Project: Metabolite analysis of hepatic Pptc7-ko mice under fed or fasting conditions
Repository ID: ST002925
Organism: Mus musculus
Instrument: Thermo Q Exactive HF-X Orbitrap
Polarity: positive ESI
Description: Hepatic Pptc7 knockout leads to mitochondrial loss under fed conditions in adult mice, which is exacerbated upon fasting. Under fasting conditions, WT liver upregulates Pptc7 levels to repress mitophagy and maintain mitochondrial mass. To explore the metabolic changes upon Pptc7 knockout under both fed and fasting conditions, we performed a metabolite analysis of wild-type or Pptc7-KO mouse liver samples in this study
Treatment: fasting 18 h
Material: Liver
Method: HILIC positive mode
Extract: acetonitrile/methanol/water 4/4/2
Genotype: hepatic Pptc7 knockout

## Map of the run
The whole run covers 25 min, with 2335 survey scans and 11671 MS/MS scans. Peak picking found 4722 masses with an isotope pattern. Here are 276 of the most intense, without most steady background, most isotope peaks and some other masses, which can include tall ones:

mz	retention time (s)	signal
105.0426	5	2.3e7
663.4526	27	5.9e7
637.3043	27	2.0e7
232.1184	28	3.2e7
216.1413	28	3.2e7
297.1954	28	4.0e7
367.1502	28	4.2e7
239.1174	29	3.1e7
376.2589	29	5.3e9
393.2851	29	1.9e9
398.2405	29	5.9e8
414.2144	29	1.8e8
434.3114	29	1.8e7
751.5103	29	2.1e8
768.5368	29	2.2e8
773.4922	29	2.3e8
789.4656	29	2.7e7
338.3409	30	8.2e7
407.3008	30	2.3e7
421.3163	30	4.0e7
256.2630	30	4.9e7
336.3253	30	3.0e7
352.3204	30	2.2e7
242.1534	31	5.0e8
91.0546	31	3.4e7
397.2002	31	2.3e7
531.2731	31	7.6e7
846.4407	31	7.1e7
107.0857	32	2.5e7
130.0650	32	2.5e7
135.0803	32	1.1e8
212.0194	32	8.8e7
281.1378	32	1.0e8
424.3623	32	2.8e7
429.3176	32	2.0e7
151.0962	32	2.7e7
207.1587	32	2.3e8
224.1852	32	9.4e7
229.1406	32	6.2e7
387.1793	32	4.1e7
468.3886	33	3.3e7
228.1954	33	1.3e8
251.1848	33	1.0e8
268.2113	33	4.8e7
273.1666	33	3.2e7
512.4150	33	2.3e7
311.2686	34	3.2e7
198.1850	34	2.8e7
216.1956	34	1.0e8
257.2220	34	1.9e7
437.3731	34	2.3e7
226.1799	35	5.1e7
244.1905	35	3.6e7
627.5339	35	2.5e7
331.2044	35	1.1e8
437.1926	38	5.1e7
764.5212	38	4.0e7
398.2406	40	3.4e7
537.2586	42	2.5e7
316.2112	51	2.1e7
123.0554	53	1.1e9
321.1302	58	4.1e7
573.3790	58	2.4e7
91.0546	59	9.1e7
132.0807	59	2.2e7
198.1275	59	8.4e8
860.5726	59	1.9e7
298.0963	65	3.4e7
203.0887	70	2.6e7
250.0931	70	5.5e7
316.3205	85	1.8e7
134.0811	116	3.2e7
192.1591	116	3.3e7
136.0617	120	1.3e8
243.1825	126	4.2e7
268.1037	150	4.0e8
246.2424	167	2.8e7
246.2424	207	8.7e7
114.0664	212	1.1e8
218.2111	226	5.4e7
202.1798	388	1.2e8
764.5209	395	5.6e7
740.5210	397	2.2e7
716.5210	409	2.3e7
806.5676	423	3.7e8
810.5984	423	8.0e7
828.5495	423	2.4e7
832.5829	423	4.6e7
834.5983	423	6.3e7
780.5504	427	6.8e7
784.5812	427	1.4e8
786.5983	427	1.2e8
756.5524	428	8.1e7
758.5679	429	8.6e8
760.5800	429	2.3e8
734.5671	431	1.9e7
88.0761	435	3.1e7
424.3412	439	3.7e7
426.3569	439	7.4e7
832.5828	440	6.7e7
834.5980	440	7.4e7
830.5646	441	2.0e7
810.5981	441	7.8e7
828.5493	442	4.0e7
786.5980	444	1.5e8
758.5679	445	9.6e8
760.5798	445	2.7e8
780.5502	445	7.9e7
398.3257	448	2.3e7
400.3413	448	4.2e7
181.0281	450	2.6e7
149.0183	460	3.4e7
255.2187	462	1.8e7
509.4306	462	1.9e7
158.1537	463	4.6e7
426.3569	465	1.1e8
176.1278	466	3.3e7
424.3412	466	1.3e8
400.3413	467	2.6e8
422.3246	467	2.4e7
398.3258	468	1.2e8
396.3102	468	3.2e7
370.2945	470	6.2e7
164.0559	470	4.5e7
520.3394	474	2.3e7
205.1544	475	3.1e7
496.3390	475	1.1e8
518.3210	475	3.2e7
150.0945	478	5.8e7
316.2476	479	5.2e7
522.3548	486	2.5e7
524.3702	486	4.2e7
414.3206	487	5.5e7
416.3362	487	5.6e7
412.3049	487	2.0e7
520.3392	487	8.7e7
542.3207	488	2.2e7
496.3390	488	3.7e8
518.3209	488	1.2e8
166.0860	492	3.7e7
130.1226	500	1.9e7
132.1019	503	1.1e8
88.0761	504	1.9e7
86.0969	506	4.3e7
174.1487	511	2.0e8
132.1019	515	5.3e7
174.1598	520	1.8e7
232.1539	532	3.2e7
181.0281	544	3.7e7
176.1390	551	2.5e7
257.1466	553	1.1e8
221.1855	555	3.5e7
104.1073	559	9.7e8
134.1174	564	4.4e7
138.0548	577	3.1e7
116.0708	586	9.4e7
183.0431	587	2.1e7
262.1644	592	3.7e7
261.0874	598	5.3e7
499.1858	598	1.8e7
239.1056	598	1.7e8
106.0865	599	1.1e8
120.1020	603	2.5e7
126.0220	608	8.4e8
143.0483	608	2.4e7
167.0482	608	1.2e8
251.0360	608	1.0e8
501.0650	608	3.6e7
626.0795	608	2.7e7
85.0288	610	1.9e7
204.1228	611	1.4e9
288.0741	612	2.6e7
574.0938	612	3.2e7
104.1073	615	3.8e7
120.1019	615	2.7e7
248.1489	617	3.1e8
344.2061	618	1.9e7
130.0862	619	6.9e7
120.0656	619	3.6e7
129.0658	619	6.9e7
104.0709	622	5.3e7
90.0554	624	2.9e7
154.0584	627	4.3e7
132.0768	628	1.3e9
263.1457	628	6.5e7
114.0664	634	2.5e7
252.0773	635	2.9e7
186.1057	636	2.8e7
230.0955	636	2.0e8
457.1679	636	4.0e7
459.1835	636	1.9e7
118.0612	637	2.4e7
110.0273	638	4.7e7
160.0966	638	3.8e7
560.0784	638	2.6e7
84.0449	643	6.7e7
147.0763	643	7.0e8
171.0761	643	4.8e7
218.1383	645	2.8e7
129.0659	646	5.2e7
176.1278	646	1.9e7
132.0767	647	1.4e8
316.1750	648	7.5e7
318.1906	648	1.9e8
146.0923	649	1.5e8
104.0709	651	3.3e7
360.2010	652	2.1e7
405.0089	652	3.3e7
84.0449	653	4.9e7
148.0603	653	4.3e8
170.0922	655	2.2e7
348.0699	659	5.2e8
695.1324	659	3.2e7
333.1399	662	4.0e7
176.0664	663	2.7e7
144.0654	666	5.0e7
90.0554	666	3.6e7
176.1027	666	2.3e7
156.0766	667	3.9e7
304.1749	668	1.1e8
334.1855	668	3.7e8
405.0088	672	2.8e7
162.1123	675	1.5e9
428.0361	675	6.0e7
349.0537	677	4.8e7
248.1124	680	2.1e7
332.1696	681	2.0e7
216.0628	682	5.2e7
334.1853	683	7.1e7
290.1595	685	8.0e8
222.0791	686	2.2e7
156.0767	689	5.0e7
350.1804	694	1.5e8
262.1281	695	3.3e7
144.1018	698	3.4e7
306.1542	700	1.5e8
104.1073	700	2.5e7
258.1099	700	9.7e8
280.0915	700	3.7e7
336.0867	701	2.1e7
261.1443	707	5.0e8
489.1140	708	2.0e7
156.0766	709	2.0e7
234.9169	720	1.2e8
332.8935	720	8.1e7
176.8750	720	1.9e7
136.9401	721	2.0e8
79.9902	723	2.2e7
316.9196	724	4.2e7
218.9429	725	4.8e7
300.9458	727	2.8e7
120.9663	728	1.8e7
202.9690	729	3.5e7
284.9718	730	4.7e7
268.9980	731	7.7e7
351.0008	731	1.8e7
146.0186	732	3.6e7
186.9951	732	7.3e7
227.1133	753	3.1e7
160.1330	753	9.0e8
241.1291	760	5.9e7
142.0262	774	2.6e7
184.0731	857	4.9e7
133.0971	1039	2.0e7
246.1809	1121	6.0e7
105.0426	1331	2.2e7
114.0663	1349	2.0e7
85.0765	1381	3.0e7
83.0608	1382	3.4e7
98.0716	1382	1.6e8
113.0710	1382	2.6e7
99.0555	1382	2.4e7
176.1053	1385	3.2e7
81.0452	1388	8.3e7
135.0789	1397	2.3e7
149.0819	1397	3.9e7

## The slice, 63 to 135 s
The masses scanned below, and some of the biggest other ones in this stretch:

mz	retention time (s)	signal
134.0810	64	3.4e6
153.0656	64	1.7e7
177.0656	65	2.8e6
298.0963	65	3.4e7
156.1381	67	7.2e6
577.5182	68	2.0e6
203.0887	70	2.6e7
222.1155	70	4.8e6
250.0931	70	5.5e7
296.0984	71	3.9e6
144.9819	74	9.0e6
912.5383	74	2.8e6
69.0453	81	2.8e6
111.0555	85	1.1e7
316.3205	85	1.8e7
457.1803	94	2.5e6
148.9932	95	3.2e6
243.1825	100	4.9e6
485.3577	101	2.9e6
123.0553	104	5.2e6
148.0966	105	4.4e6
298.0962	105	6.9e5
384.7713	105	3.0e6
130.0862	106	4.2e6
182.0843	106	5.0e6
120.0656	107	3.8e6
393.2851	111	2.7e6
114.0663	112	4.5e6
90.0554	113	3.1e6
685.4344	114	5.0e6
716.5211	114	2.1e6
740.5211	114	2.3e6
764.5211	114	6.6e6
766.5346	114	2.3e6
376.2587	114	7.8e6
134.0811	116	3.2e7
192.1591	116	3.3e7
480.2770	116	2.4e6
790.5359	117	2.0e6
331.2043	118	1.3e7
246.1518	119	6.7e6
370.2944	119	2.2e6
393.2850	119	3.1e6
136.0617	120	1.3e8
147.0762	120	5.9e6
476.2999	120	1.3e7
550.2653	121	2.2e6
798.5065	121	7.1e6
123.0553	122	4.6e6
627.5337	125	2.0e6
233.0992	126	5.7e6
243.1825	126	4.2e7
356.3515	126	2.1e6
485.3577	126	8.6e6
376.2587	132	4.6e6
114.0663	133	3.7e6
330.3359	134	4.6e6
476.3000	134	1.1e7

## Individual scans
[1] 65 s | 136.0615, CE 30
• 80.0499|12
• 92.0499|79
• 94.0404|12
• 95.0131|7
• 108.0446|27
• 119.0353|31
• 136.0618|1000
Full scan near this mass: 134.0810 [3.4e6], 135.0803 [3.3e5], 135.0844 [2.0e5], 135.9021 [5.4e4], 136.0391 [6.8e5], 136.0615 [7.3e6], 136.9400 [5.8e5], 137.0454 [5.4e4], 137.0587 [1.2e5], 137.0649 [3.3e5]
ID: Ion formula C5H6N5+; adduct and structure open.

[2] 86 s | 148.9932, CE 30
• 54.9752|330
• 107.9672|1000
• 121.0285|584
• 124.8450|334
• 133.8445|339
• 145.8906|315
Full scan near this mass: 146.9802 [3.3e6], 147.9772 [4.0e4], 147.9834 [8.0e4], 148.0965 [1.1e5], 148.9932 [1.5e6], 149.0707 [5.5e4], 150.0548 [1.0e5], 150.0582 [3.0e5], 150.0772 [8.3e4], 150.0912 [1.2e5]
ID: Likely inorganic or metal-containing ion.

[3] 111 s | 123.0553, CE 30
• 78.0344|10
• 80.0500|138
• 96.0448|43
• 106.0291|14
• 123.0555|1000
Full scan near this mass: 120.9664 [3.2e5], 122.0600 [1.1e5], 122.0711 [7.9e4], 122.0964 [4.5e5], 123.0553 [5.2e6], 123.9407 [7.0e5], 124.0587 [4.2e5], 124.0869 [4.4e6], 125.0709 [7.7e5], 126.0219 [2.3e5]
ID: [M+H]+ of C6H6N2O; probably Nicotinamide, NC(=O)c1cccnc1 or a near isomer. Likely class: Pyridines and derivatives.
Ranked candidates for C6H6N2O [M+H]+:
- 45% Nicotinamide, NC(=O)c1cccnc1
- 55% other
Annotated peaks:
- 78.0344 C5H4N+ loss of CH3NO
- 80.0500 C5H6N+ loss of HNCO
- 96.0448 C5H6NO+ loss of HCN
- 106.0291 C6H4NO+ loss of NH3
- 123.0555 C6H7N2O+ precursor

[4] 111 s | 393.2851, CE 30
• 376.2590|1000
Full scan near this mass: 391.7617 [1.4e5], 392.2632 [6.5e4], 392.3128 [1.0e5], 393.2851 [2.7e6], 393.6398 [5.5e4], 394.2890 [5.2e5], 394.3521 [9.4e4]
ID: Tentative composition C21H37N4O3+.
Ranked candidates for C21H33N3O3 [M+NH4]+:
- 45% CC(C)(C)C(=O)Nc1cc(NC(=O)C(C)(C)C)cc(NC(=O)C(C)(C)C)c1
- 55% other
Annotated peaks:
- 376.2590 C21H34N3O3+ loss of NH3

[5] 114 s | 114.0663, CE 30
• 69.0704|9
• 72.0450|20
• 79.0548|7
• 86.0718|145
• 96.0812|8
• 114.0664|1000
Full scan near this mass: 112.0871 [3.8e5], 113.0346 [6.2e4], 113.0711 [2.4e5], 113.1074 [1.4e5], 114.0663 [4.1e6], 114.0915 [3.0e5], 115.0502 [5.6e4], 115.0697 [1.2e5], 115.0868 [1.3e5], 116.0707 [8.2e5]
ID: [M+H]+ of C4H7N3O; a weak lead is Creatinine, CN1CC(=O)NC1=N or something close to it. Likely class: Carboxylic acids and derivatives.
Ranked candidates:
- 27% Creatinine, CN1CC(=O)NC1=N as [M+H]+
- 7% Creatine, CN(CC(=O)O)C(=N)N as [M+H-H2O]+
- 66% other
Annotated peaks:
- 72.0450 C3H6NO+ loss of CH2N2
- 86.0718 C3H8N3+ loss of CO
- 114.0664 C4H8N3O+ precursor

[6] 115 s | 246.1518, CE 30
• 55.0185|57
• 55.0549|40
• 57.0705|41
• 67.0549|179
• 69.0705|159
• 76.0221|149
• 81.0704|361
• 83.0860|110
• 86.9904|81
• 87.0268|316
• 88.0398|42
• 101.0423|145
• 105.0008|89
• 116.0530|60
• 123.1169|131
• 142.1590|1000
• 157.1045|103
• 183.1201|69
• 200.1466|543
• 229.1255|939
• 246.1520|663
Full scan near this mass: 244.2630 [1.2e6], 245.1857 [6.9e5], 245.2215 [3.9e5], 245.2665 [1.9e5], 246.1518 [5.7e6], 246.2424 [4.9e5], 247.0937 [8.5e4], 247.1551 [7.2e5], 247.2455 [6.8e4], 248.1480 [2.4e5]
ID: [M+H]+ of C12H23NO2S, probably 2-octyl-1,3-thiazolidine-4-carboxylic acid, CCCCCCCCC1NC(C(=O)O)CS1. Likely class: Carboxylic acids and derivatives.
Ranked candidates for C12H23NO2S [M+H]+:
- 70% 2-octyl-1,3-thiazolidine-4-carboxylic acid, CCCCCCCCC1NC(C(=O)O)CS1
- 30% other
Annotated peaks:
- 55.0185 C3H3O+
- 55.0549 C4H7+
- 57.0705 C4H9+ (*CCCC)
- 67.0549 C5H7+
- 69.0705 C5H9+
- 76.0221 C2H6NS+
- 81.0704 C6H9+
- 83.0860 C6H11+
- 86.9904 C3H3OS+
- 87.0268 C4H7S+
- 88.0398 C3H6NO2+
- 101.0423 C5H9S+
- 105.0008 C3H5O2S+
- 116.0530 C5H10NS+
- 123.1169 C9H15+
- 142.1590 C9H20N+
- 157.1045 C9H17S+ loss of C3H7NO2
- 183.1201 C11H19S+ loss of CH5NO2
- 200.1466 C11H22NS+ loss of CH2O2
- 229.1255 C12H21O2S+ loss of NH3
- 246.1520 C12H24NO2S+ precursor

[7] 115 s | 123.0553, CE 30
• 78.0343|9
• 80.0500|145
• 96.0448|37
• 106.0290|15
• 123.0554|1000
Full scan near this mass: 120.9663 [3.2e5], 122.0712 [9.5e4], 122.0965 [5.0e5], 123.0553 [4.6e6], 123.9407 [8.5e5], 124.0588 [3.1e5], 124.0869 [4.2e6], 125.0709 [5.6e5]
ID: [M+H]+ of C6H6N2O; probably Nicotinamide, NC(=O)c1cccnc1 or a near isomer. Likely class: Pyridines and derivatives.
Ranked candidates for C6H6N2O [M+H]+:
- 45% Nicotinamide, NC(=O)c1cccnc1
- 55% other
Annotated peaks:
- 78.0343 C5H4N+ loss of CH3NO
- 80.0500 C5H6N+ loss of HNCO
- 96.0448 C5H6NO+ loss of HCN
- 106.0290 C6H4NO+ loss of NH3
- 123.0554 C6H7N2O+ precursor

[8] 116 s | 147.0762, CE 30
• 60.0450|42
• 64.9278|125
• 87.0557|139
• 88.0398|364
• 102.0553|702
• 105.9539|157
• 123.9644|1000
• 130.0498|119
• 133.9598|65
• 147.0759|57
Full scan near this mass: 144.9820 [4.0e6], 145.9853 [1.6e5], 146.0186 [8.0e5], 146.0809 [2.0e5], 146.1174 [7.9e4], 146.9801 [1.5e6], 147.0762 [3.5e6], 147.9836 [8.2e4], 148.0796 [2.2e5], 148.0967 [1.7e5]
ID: [M+H]+ of C5H10N2O3; best candidate, uncertain: Asparagine methyl ester, COC(=O)C(N)CC(N)=O.
Ranked candidates for C5H10N2O3 [M+H]+:
- 61% Asparagine methyl ester, COC(=O)C(N)CC(N)=O
- 39% other
Annotated peaks:
- 60.0450 C2H6NO+ loss of C3H5NO2
- 87.0557 C3H7N2O+ loss of C2H4O2
- 88.0398 C3H6NO2+ loss of C2H5NO
- 102.0553 C4H8NO2+ loss of CH3NO
- 130.0498 C5H8NO3+ loss of NH3
- 147.0759 C5H11N2O3+ precursor

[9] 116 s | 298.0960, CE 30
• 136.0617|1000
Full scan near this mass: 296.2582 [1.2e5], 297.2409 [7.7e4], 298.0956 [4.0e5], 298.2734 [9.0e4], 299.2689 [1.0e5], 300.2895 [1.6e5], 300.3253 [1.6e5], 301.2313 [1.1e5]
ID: [M+H]+ of C11H15N5O3S; best candidate, uncertain: 5'-methylthioadenosine, CSCC1OC(n2cnc3c(N)ncnc32)C(O)C1O.
Ranked candidates for C11H15N5O3S [M+H]+:
- 58% 5'-methylthioadenosine, CSCC1OC(n2cnc3c(N)ncnc32)C(O)C1O
- 42% other
Annotated peaks:
- 136.0617 C5H6N5+

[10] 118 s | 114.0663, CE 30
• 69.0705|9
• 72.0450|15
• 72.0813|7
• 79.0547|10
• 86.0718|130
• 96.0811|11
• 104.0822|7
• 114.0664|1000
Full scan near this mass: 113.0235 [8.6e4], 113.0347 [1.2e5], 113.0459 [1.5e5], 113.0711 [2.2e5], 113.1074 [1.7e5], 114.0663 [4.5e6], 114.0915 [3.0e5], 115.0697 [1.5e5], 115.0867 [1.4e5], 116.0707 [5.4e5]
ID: [M+H]+ of C4H7N3O; a weak lead is Creatinine, CN1CC(=O)NC1=N or something close to it. Likely class: Carboxylic acids and derivatives.
Ranked candidates:
- 27% Creatinine, CN1CC(=O)NC1=N as [M+H]+
- 7% Creatine, CN(CC(=O)O)C(=N)N as [M+H-H2O]+
- 66% other
Annotated peaks:
- 72.0450 C3H6NO+ loss of CH2N2
- 86.0718 C3H8N3+ loss of CO
- 114.0664 C4H8N3O+ precursor

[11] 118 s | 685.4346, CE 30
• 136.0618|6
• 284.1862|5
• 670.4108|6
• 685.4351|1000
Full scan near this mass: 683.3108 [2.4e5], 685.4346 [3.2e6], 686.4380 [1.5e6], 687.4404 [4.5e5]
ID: Ion formula C42H63NaO4P+; adduct and structure open. This ion alone may not settle the call.

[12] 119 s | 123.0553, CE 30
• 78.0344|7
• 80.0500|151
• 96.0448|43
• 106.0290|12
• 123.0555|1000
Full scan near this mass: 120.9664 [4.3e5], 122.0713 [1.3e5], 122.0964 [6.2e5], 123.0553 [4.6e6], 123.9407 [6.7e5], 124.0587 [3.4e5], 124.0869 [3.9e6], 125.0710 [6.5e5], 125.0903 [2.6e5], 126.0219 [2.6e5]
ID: [M+H]+ of C6H6N2O; probably Nicotinamide, NC(=O)c1cccnc1 or a near isomer. Likely class: Pyridines and derivatives.
Ranked candidates for C6H6N2O [M+H]+:
- 45% Nicotinamide, NC(=O)c1cccnc1
- 55% other
Annotated peaks:
- 78.0344 C5H4N+ loss of CH3NO
- 80.0500 C5H6N+ loss of HNCO
- 96.0448 C5H6NO+ loss of HCN
- 106.0290 C6H4NO+ loss of NH3
- 123.0555 C6H7N2O+ precursor

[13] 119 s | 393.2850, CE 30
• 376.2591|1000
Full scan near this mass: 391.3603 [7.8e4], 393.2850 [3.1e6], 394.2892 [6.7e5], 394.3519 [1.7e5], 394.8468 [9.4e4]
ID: Tentative composition C21H37N4O3+.
Ranked candidates for C21H33N3O3 [M+NH4]+:
- 45% CC(C)(C)C(=O)Nc1cc(NC(=O)C(C)(C)C)cc(NC(=O)C(C)(C)C)c1
- 55% other
Annotated peaks:
- 376.2591 C21H34N3O3+ loss of NH3

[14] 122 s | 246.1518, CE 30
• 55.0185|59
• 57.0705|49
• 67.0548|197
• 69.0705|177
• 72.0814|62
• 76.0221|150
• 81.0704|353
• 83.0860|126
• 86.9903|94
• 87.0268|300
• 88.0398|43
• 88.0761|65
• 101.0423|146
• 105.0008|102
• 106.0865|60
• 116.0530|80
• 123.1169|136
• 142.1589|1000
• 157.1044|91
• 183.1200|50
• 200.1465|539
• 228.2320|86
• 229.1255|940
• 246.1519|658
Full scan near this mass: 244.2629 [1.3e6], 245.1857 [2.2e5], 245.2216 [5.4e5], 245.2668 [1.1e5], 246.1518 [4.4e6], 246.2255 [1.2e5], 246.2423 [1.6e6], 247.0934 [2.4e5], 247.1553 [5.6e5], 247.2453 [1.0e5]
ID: [M+H]+ of C12H23NO2S, probably 2-octyl-1,3-thiazolidine-4-carboxylic acid, CCCCCCCCC1NC(C(=O)O)CS1. Likely class: Carboxylic acids and derivatives.
Ranked candidates for C12H23NO2S [M+H]+:
- 70% 2-octyl-1,3-thiazolidine-4-carboxylic acid, CCCCCCCCC1NC(C(=O)O)CS1
- 30% other
Annotated peaks:
- 55.0185 C3H3O+
- 57.0705 C4H9+ (*CCCC)
- 67.0548 C5H7+
- 69.0705 C5H9+
- 72.0814 C4H10N+
- 76.0221 C2H6NS+
- 81.0704 C6H9+
- 83.0860 C6H11+
- 86.9903 C3H3OS+
- 87.0268 C4H7S+
- 88.0398 C3H6NO2+
- 88.0761 C4H10NO+
- 101.0423 C5H9S+
- 105.0008 C3H5O2S+
- 106.0865 C4H12NO2+
- 116.0530 C5H10NS+
- 123.1169 C9H15+
- 142.1589 C9H20N+
- 157.1044 C9H17S+ loss of C3H7NO2
- 183.1200 C11H19S+ loss of CH5NO2
- 200.1465 C11H22NS+ loss of CH2O2
- 229.1255 C12H21O2S+ loss of NH3
- 246.1519 C12H24NO2S+ precursor

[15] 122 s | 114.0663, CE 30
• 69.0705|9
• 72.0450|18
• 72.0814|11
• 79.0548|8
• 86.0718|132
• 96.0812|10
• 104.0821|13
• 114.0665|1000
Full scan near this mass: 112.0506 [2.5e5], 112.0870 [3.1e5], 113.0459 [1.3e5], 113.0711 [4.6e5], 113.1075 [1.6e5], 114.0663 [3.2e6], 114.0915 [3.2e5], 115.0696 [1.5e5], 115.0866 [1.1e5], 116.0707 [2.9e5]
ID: [M+H]+ of C4H7N3O; a weak lead is Creatinine, CN1CC(=O)NC1=N or something close to it.
Ranked candidates:
- 27% Creatinine, CN1CC(=O)NC1=N as [M+H]+
- 7% Creatine, CN(CC(=O)O)C(=N)N as [M+H-H2O]+
- 66% other
Annotated peaks:
- 72.0450 C3H6NO+ loss of CH2N2
- 86.0718 C3H8N3+ loss of CO
- 114.0665 C4H8N3O+ precursor

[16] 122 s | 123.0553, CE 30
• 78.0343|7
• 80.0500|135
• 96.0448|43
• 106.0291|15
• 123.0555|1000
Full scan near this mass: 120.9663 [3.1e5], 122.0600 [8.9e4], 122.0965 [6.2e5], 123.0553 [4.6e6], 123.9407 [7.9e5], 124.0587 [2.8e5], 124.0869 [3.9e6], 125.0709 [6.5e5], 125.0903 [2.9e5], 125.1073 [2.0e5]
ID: [M+H]+ of C6H6N2O; probably Nicotinamide, NC(=O)c1cccnc1 or a near isomer. Likely class: Pyridines and derivatives.
Ranked candidates for C6H6N2O [M+H]+:
- 45% Nicotinamide, NC(=O)c1cccnc1
- 55% other
Annotated peaks:
- 78.0343 C5H4N+ loss of CH3NO
- 80.0500 C5H6N+ loss of HNCO
- 96.0448 C5H6NO+ loss of HCN
- 106.0291 C6H4NO+ loss of NH3
- 123.0555 C6H7N2O+ precursor

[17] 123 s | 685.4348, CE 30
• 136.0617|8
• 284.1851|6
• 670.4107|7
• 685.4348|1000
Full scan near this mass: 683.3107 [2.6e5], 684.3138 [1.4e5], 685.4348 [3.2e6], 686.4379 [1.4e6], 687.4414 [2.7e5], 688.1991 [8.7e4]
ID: Ion formula C42H63NaO4P+; adduct and structure open. This ion alone may not settle the call.

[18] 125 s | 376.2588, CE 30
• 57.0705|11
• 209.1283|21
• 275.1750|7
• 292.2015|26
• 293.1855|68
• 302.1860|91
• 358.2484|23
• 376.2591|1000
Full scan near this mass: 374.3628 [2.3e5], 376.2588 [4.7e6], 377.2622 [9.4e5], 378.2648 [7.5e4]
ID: [M+H]+ of C21H33N3O3, probably CC(C)(C)C(=O)Nc1cc(NC(=O)C(C)(C)C)cc(NC(=O)C(C)(C)C)c1. Likely class: Benzene and substituted derivatives.
Ranked candidates for C21H33N3O3 [M+H]+:
- 76% CC(C)(C)C(=O)Nc1cc(NC(=O)C(C)(C)C)cc(NC(=O)C(C)(C)C)c1
- 24% other
Annotated peaks:
- 57.0705 C4H9+ (*C(C)(C)C)
- 209.1283 C11H17N2O2+
- 275.1750 C16H23N2O2+ (*c1cc(NC(=O)C(C)(C)C)cc(NC(=O)C(C)(C)C)c1)
- 292.2015 C16H26N3O2+ (*Nc1cc(NC(=O)C(C)(C)C)cc(NC(=O)C(C)(C)C)c1)
- 293.1855 C16H25N2O3+ loss of C5H9N
- 302.1860 C17H24N3O2+ loss of C4H10O
- 358.2484 C21H32N3O2+ loss of H2O
- 376.2591 C21H34N3O3+ precursor

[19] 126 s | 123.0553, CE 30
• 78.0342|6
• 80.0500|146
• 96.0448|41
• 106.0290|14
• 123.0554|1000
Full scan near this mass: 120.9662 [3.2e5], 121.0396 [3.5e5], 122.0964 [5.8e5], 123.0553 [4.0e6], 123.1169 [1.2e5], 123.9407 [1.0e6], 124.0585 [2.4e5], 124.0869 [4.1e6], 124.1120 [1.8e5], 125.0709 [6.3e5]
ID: [M+H]+ of C6H6N2O; probably Nicotinamide, NC(=O)c1cccnc1 or a near isomer.
Ranked candidates for C6H6N2O [M+H]+:
- 45% Nicotinamide, NC(=O)c1cccnc1
- 55% other
Annotated peaks:
- 78.0342 C5H4N+ loss of CH3NO
- 80.0500 C5H6N+ loss of HNCO
- 96.0448 C5H6NO+ loss of HCN
- 106.0290 C6H4NO+ loss of NH3
- 123.0554 C6H7N2O+ precursor

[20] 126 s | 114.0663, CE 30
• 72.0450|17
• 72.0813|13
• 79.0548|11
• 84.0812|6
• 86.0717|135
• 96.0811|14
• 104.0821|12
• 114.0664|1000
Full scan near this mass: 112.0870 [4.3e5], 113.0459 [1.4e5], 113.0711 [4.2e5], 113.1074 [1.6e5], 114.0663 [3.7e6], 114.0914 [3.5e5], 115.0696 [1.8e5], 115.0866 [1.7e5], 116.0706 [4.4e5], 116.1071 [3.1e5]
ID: [M+H]+ of C4H7N3O; a weak lead is Creatinine, CN1CC(=O)NC1=N or something close to it.
Ranked candidates:
- 27% Creatinine, CN1CC(=O)NC1=N as [M+H]+
- 7% Creatine, CN(CC(=O)O)C(=N)N as [M+H-H2O]+
- 66% other
Annotated peaks:
- 72.0450 C3H6NO+ loss of CH2N2
- 86.0717 C3H8N3+ loss of CO
- 114.0664 C4H8N3O+ precursor

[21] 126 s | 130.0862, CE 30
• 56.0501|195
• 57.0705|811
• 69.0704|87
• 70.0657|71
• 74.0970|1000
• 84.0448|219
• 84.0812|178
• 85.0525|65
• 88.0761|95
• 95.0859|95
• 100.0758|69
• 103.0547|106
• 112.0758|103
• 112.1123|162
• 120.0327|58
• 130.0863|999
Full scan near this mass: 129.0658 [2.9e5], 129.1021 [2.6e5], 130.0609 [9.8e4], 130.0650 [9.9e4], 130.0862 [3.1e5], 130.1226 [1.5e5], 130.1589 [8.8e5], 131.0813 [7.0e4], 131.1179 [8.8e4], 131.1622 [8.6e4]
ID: Likely formula C6H11NO2 ([M+H]+, ion C6H12NO2+). The spectrum may be mixed.
Ranked candidates for C6H11NO2 [M+H]+:
- 9% Pipecolic acid, O=C(O)C1CCCCN1
- 4% N-(2-methylpropyl)-2-oxoacetamide, CC(C)CNC(=O)C=O
- 87% other
Annotated peaks:
- 56.0501 C3H6N+ loss of C3H6O2
- 57.0705 C4H9+ loss of C2H3NO2
- 69.0704 C5H9+ loss of CH3NO2
- 70.0657 C4H8N+ loss of C2H4O2
- 74.0970 C4H12N+ loss of C2O2
- 84.0448 C4H6NO+ loss of C2H6O
- 84.0812 C5H10N+ loss of CH2O2
- 88.0761 C4H10NO+ loss of C2H2O
- 100.0758 C5H10NO+ loss of CH2O
- 112.0758 C6H10NO+ loss of H2O
- 130.0863 C6H12NO2+ precursor

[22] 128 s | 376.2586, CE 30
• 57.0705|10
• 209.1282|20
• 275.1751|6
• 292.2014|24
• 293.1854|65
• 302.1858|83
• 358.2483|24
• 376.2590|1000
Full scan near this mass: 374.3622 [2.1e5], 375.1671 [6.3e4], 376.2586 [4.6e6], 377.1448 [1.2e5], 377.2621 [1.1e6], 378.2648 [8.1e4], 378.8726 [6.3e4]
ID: [M+H]+ of C21H33N3O3, probably CC(C)(C)C(=O)Nc1cc(NC(=O)C(C)(C)C)cc(NC(=O)C(C)(C)C)c1. Likely class: Benzene and substituted derivatives.
Ranked candidates for C21H33N3O3 [M+H]+:
- 76% CC(C)(C)C(=O)Nc1cc(NC(=O)C(C)(C)C)cc(NC(=O)C(C)(C)C)c1
- 24% other
Annotated peaks:
- 57.0705 C4H9+ (*C(C)(C)C)
- 209.1282 C11H17N2O2+
- 275.1751 C16H23N2O2+ (*c1cc(NC(=O)C(C)(C)C)cc(NC(=O)C(C)(C)C)c1)
- 292.2014 C16H26N3O2+ (*Nc1cc(NC(=O)C(C)(C)C)cc(NC(=O)C(C)(C)C)c1)
- 293.1854 C16H25N2O3+ loss of C5H9N
- 302.1858 C17H24N3O2+ loss of C4H10O
- 358.2483 C21H32N3O2+ loss of H2O
- 376.2590 C21H34N3O3+ precursor

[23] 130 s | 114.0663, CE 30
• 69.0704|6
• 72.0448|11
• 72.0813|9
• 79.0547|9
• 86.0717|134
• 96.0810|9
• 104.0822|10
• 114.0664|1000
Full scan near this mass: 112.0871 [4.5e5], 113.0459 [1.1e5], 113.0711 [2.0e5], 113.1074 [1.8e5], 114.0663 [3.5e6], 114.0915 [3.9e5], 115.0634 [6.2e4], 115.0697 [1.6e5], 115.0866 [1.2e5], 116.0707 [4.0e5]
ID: [M+H]+ of C4H7N3O; a weak lead is Creatinine, CN1CC(=O)NC1=N or something close to it. Likely class: Carboxylic acids and derivatives.
Ranked candidates:
- 27% Creatinine, CN1CC(=O)NC1=N as [M+H]+
- 7% Creatine, CN(CC(=O)O)C(=N)N as [M+H-H2O]+
- 66% other
Annotated peaks:
- 72.0448 C3H6NO+ loss of CH2N2
- 86.0717 C3H8N3+ loss of CO
- 114.0664 C4H8N3O+ precursor

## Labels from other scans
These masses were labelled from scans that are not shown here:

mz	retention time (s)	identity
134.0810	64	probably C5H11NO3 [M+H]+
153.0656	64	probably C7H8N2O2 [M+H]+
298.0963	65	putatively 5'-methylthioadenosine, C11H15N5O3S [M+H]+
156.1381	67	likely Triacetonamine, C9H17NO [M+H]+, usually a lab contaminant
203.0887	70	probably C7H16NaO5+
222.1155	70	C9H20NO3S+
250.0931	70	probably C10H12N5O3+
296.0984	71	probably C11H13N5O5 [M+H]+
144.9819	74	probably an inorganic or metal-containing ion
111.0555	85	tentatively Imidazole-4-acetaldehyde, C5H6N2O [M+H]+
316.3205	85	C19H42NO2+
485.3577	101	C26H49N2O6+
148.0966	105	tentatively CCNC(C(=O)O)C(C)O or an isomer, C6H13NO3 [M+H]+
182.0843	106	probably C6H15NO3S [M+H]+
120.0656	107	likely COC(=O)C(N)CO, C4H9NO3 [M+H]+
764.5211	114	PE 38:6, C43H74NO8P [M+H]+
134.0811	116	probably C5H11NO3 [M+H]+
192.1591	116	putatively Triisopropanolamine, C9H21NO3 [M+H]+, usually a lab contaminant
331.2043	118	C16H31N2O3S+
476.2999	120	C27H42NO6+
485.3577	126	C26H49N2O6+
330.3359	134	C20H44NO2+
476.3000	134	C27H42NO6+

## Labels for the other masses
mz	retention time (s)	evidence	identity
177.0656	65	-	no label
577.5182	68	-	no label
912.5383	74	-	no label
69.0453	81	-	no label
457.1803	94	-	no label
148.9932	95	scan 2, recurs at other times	probably an inorganic or metal-containing ion (perhaps background, or a peak's tail)
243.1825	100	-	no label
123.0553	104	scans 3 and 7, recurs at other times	likely Nicotinamide or an isomer, C6H6N2O [M+H]+ (perhaps background, or a peak's tail)
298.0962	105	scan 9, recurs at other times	tentatively 5'-methylthioadenosine, C11H15N5O3S [M+H]+ (perhaps background, or a peak's tail)
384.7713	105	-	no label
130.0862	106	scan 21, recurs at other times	probably C6H11NO2 [M+H]+ (the spectrum may be mixed) (perhaps background, or a peak's tail)
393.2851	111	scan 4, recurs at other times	tentatively C21H37N4O3+ (perhaps background, or a peak's tail)
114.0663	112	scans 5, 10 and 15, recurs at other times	tentatively Creatinine or an isomer, C4H7N3O [M+H]+ (perhaps background, or a peak's tail)
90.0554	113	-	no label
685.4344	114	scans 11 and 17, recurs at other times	probably C42H63NaO4P+ (perhaps background, or a peak's tail)
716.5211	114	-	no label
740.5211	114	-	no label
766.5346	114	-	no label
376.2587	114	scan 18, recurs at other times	likely CC(C)(C)C(=O)Nc1cc(NC(=O)C(C)(C)C)cc(NC(=O)C(C)(C)C)c1, C21H33N3O3 [M+H]+, usually a lab contaminant (perhaps background, or a peak's tail)
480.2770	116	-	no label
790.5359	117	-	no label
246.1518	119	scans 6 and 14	likely 2-octyl-1,3-thiazolidine-4-carboxylic acid, C12H23NO2S [M+H]+
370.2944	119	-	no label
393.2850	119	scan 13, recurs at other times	tentatively C21H37N4O3+ (perhaps background, or a peak's tail)
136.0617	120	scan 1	probably C5H6N5+
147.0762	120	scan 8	tentatively Asparagine methyl ester, C5H10N2O3 [M+H]+
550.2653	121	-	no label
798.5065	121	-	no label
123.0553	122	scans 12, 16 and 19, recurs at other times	likely Nicotinamide or an isomer, C6H6N2O [M+H]+ (perhaps background, or a peak's tail)
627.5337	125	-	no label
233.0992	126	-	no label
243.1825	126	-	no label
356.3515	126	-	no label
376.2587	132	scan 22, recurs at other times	likely CC(C)(C)C(=O)Nc1cc(NC(=O)C(C)(C)C)cc(NC(=O)C(C)(C)C)c1, C21H33N3O3 [M+H]+, usually a lab contaminant (perhaps background, or a peak's tail)
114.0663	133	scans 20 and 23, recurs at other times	tentatively Creatinine or an isomer, C4H7N3O [M+H]+ (perhaps background, or a peak's tail)